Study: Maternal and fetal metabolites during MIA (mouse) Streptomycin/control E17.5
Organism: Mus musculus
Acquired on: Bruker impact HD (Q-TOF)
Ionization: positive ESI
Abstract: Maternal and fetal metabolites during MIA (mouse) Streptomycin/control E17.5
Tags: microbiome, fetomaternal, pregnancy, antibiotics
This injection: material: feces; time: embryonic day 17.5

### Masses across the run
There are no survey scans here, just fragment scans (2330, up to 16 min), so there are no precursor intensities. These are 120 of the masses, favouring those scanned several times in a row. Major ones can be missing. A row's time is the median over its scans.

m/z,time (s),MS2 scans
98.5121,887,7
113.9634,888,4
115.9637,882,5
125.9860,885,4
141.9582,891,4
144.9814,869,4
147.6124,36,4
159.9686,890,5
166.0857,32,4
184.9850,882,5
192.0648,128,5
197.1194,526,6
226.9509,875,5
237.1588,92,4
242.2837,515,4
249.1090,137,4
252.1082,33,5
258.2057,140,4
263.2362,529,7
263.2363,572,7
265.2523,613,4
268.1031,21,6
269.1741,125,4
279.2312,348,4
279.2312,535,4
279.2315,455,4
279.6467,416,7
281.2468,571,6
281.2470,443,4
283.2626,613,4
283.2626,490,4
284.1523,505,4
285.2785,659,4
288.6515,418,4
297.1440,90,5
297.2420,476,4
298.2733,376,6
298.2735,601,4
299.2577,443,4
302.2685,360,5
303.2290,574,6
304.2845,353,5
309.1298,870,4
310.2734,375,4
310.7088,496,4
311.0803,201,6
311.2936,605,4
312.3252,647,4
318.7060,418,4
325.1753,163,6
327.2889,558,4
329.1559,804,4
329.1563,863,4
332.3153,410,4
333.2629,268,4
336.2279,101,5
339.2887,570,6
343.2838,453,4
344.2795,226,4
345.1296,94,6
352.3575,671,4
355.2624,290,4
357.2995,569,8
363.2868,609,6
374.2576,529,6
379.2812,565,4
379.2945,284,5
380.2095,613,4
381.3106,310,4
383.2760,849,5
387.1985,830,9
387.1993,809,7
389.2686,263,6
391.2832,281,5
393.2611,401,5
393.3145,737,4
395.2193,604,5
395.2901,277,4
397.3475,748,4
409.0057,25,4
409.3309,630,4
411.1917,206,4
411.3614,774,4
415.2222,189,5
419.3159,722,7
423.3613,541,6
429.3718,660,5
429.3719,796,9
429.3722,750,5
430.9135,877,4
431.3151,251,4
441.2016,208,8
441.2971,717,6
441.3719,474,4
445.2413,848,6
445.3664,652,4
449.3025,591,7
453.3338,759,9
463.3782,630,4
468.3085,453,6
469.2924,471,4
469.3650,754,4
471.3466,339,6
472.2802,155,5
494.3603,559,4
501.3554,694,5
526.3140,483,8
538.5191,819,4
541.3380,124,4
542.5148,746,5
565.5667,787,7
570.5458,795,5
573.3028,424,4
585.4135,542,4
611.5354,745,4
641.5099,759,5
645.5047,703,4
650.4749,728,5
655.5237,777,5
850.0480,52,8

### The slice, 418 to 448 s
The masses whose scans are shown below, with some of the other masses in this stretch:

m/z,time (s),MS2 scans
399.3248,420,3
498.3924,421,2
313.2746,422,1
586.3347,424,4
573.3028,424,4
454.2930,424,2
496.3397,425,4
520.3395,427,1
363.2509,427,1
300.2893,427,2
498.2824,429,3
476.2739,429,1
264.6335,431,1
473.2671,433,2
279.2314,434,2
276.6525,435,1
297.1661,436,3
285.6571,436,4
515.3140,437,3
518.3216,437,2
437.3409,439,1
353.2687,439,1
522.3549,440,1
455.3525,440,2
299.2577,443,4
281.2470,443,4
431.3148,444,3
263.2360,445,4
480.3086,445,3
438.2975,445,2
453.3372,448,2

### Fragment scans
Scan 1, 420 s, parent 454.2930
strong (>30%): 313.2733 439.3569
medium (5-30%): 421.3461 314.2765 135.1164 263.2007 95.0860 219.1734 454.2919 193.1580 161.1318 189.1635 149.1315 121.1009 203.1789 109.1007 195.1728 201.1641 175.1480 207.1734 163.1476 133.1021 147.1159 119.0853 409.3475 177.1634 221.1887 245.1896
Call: LPE 16:0, C21H44NO7P, [M+H]+; lysophosphatidylethanolamine by its class-specific fragments. Branching and the place of the chain on the backbone are not determined.
Annotated peaks:
- 95.0860 C7H11+
- 109.1007 C8H13+
- 119.0853 C9H11+
- 121.1009 C9H13+
- 135.1164 C10H15+
- 147.1159 C11H15+
- 149.1315 C11H17+
- 161.1318 C12H17+
- 163.1476 C12H19+
- 175.1480 C13H19+
- 177.1634 C13H21+
- 189.1635 C14H21+
- 193.1580 C13H21O+
- 195.1728 C13H23O+
- 201.1641 C15H21+
- 203.1789 C15H23+
- 207.1734 C14H23O+
- 219.1734 C15H23O+
- 221.1887 C15H25O+
- 245.1896 C17H25O+
- 313.2733 C19H37O3+
- 454.2919 precursor

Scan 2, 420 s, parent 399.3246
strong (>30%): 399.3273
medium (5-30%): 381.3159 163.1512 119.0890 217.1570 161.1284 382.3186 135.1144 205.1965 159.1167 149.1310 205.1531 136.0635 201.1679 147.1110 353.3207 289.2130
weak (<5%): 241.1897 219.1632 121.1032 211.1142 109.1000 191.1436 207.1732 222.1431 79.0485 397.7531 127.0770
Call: Low-mass fragments fit 159.1167 C12H15+. No confident formula. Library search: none.

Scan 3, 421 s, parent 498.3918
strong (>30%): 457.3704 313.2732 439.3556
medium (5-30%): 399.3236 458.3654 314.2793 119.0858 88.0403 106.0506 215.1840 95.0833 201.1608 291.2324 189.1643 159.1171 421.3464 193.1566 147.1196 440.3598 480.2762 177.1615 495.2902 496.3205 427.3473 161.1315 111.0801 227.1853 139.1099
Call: Tentative composition C32H52NO3+. This scan alone may not settle the call.

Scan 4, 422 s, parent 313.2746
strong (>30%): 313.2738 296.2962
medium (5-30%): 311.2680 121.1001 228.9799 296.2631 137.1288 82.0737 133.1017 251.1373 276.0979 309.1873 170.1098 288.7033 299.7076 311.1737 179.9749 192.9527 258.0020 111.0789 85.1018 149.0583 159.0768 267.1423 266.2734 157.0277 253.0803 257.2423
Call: Tentative composition C19H37O3+. The call may need more than this one scan. Some main peaks are unassigned, so the spectrum may be mixed.

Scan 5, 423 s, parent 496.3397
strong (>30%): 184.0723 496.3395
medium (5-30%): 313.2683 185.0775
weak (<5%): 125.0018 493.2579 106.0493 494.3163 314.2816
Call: The ion is C24H51NO7P+. Confidence 0.99.
Annotated peaks:
- 184.0723 C5H15NO4P+
- 496.3395 precursor

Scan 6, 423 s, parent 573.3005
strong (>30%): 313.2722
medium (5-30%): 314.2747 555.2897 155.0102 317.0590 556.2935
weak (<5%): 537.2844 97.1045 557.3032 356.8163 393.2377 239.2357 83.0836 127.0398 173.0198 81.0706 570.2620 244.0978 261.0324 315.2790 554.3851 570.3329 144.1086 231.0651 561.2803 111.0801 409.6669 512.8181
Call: A weak lead: LPI 16:0, C25H49O12P, [M+H]+. This scan alone may not settle the call. Confidence 0.68.
Annotated peaks:
- 155.0102 C3H8O5P+
- 313.2722 C19H37O3+
- 555.2897 C25H48O11P+

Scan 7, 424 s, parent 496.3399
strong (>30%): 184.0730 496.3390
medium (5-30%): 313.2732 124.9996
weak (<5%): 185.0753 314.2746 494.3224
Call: The ion is C24H51NO7P+. Confidence 0.99.
Annotated peaks:
- 124.9996 C2H6O4P+
- 184.0730 C5H15NO4P+
- 313.2732 C19H37O3+
- 496.3390 precursor

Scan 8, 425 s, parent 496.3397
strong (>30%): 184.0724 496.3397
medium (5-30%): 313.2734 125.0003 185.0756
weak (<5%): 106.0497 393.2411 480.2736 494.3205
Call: The ion is C24H51NO7P+. Confidence 0.99.
Annotated peaks:
- 125.0003 C2H6O4P+
- 184.0724 C5H15NO4P+
- 313.2734 C19H37O3+
- 496.3397 precursor

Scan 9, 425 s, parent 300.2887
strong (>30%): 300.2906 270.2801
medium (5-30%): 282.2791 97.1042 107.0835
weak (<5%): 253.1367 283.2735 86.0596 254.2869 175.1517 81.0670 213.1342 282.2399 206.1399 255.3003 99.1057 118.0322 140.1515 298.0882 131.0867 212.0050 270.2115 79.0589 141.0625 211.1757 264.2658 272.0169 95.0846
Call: The ion is C18H38NO2+.

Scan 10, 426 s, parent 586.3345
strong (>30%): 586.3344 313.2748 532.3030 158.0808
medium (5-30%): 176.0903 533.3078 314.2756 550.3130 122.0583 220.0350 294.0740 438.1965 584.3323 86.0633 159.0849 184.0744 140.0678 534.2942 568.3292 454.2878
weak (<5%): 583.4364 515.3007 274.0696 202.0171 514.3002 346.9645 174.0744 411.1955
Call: C26H53NO11P+; most likely C26H52NO11P as [M+H]+. No structure assigned. Confidence 0.77. Likely class: Glycerophospholipids.
Annotated peaks:
- 158.0808 C7H12NO3+
- 176.0903 C7H14NO4+
- 220.0350 C11H8O5+•
- 274.0696 C14H12NO5+
- 313.2748 C22H35N+•
- 532.3030 C26H47NO8P+
- 550.3130 C26H49NO9P+

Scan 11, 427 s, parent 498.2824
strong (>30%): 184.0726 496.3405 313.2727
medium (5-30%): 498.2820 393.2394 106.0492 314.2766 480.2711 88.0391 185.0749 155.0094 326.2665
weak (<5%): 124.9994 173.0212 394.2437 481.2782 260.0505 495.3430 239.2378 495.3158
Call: [M+H]+ of LPS 16:0, C22H44NO9P. Confidence 0.91.
Annotated peaks:
- 88.0391 C3H6NO2+
- 106.0492 C3H8NO3+
- 124.9994 C2H6O4P+
- 155.0094 C3H8O5P+
- 173.0212 C3H10O6P+
- 184.0726 C5H15NO4P+
- 313.2727 C19H37O3+
- 326.2665 C19H36NO3+
- 393.2394 C19H38O6P+
- 480.2711 C22H43NO8P+
- 498.2820 precursor

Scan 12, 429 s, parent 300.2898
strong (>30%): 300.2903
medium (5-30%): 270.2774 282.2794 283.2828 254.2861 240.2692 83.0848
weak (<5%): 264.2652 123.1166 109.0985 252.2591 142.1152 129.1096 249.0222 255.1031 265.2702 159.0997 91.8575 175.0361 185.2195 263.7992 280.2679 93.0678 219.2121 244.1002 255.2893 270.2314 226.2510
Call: C18H38NO2+; most likely C18H37NO2 as [M+H]+. No structure assigned. Confidence 0.91.
Annotated peaks:
- 83.0848 C6H11+
- 123.1166 C9H15+
- 240.2692 C16H34N+
- 270.2774 C17H36NO+
- 282.2794 C18H36NO+
- 300.2903 precursor

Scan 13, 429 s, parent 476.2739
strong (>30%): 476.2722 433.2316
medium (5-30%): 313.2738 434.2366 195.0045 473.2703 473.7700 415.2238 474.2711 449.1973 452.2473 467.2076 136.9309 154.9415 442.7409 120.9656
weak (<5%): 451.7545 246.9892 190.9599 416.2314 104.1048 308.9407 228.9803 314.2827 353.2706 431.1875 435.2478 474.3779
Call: Elutes with scan 1, and the two masses fit one molecule, C21H44NO7P, as [M+H]+ there and [M+Na]+ here. A weak lead: LPE 16:0, C21H44NO7P, [M+Na]+. Confidence 0.56.
Annotated peaks:
- 313.2738 C19H37O3+
- 433.2316 C19H39NaO7P+
- 476.2722 precursor

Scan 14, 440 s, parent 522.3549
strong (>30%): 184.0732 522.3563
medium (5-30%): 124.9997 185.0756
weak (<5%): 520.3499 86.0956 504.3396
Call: The ion is C26H53NO7P+. Confidence 1.00.
Annotated peaks:
- 124.9997 C2H6O4P+
- 184.0732 C5H15NO4P+
- 522.3563 precursor

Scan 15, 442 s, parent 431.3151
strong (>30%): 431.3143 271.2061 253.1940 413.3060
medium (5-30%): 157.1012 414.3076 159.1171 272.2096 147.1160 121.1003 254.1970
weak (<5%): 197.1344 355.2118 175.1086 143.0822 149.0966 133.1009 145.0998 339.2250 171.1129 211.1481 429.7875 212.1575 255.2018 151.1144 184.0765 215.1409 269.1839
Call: C27H43O4+; most likely C27H42O4 as [M+H]+. No structure assigned. Confidence 0.96. Likely class: Steroids and steroid derivatives.
Annotated peaks:
- 121.1003 C9H13+
- 133.1009 C10H13+
- 145.0998 C11H13+
- 147.1160 C11H15+
- 149.0966 C10H13O+
- 157.1012 C12H13+
- 159.1171 C12H15+
- 211.1481 C16H19+
- 253.1940 C19H25+
- 271.2061 C19H27O+
- 413.3060 C27H41O3+
- 431.3143 precursor

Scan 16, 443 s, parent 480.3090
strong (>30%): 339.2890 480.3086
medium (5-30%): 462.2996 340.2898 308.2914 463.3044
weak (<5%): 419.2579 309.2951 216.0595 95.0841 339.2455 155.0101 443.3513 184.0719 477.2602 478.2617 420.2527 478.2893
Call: lysophosphatidylethanolamine; LPE 18:1; C23H46NO7P; [M+H]+. Double-bond position and branching are not determined.
Annotated peaks:
- 339.2890 C21H39O3+
- 480.3086 precursor

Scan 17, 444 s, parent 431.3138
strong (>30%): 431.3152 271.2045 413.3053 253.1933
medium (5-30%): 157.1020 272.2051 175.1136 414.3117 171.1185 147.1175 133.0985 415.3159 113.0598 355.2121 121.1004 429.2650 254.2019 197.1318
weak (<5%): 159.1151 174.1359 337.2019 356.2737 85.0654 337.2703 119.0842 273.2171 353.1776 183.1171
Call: C27H43O4+; most likely C27H42O4 as [M+H]+. No structure assigned. Confidence 0.95.
Annotated peaks:
- 85.0654 C5H9O+
- 113.0598 C6H9O2+
- 121.1004 C9H13+
- 197.1318 C15H17+
- 253.1933 C19H25+
- 271.2045 C19H27O+
- 413.3053 C27H41O3+
- 414.3117 C27H42O3+•
- 431.3152 precursor

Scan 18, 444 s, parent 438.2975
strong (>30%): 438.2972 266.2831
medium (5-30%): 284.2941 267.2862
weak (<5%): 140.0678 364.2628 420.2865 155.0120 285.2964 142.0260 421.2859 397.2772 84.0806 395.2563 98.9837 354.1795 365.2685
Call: [M+H]+ of C21H44NO6P. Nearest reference: LPE O-16:1; the fit is partial. Double-bond position and branching are not determined.
Annotated peaks:
- 84.0806 C5H10N+
- 98.9837 H4O4P+
- 142.0260 C2H9NO4P+
- 266.2831 C18H36N+
- 284.2941 C18H38NO+
- 420.2865 C21H43NO5P+
- 438.2972 precursor

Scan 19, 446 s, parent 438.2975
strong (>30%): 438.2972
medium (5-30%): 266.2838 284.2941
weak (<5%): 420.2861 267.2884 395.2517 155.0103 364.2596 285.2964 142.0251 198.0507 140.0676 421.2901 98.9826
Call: C21H44NO6P, [M+H]+: LPE O-16:1 or an isomer (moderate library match). The chain is known only by its carbons and double bonds.
Annotated peaks:
- 142.0251 C2H9NO4P+
- 155.0103 C3H8O5P+
- 266.2838 C18H36N+
- 284.2941 C18H38NO+
- 364.2596 C18H39NO4P+
- 420.2861 C21H43NO5P+
- 438.2972 precursor

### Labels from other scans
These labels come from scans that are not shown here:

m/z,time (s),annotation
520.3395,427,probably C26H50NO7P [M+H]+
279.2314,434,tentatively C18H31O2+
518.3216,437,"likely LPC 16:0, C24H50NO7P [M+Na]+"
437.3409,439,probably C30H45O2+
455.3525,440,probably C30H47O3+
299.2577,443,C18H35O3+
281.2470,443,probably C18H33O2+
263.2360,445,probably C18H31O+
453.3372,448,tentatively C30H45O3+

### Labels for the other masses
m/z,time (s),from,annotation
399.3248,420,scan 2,unlabelled
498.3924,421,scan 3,tentatively C32H52NO3+
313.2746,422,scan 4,tentatively C19H37O3+ (the spectrum may be mixed)
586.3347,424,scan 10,probably C26H52NO11P [M+H]+
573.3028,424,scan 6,"tentatively LPI 16:0, C25H49O12P [M+H]+"
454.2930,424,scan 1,"LPE 16:0, C21H44NO7P [M+H]+"
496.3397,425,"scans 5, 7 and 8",C24H51NO7P+
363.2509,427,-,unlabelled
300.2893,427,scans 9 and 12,probably C18H37NO2 [M+H]+
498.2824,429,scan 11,"LPS 16:0, C22H44NO9P [M+H]+"
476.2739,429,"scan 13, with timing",probably [M+Na]+ of the molecule that gives 454.2930 (LPE 16:0)
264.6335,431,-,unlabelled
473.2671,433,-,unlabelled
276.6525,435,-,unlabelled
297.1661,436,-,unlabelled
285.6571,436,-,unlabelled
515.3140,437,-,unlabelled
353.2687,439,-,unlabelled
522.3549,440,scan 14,C26H53NO7P+
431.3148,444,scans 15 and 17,probably C27H42O4 [M+H]+
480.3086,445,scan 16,"LPE 18:1, C23H46NO7P [M+H]+"
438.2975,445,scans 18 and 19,"tentatively LPE O-16:1 or an isomer, C21H44NO6P [M+H]+"

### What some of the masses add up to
- At 424 s, 2 masses probably come from one molecule, LPE 16:0 (C21H44NO7P): 454.2930 [M+H]+ and 476.2739 [M+Na]+.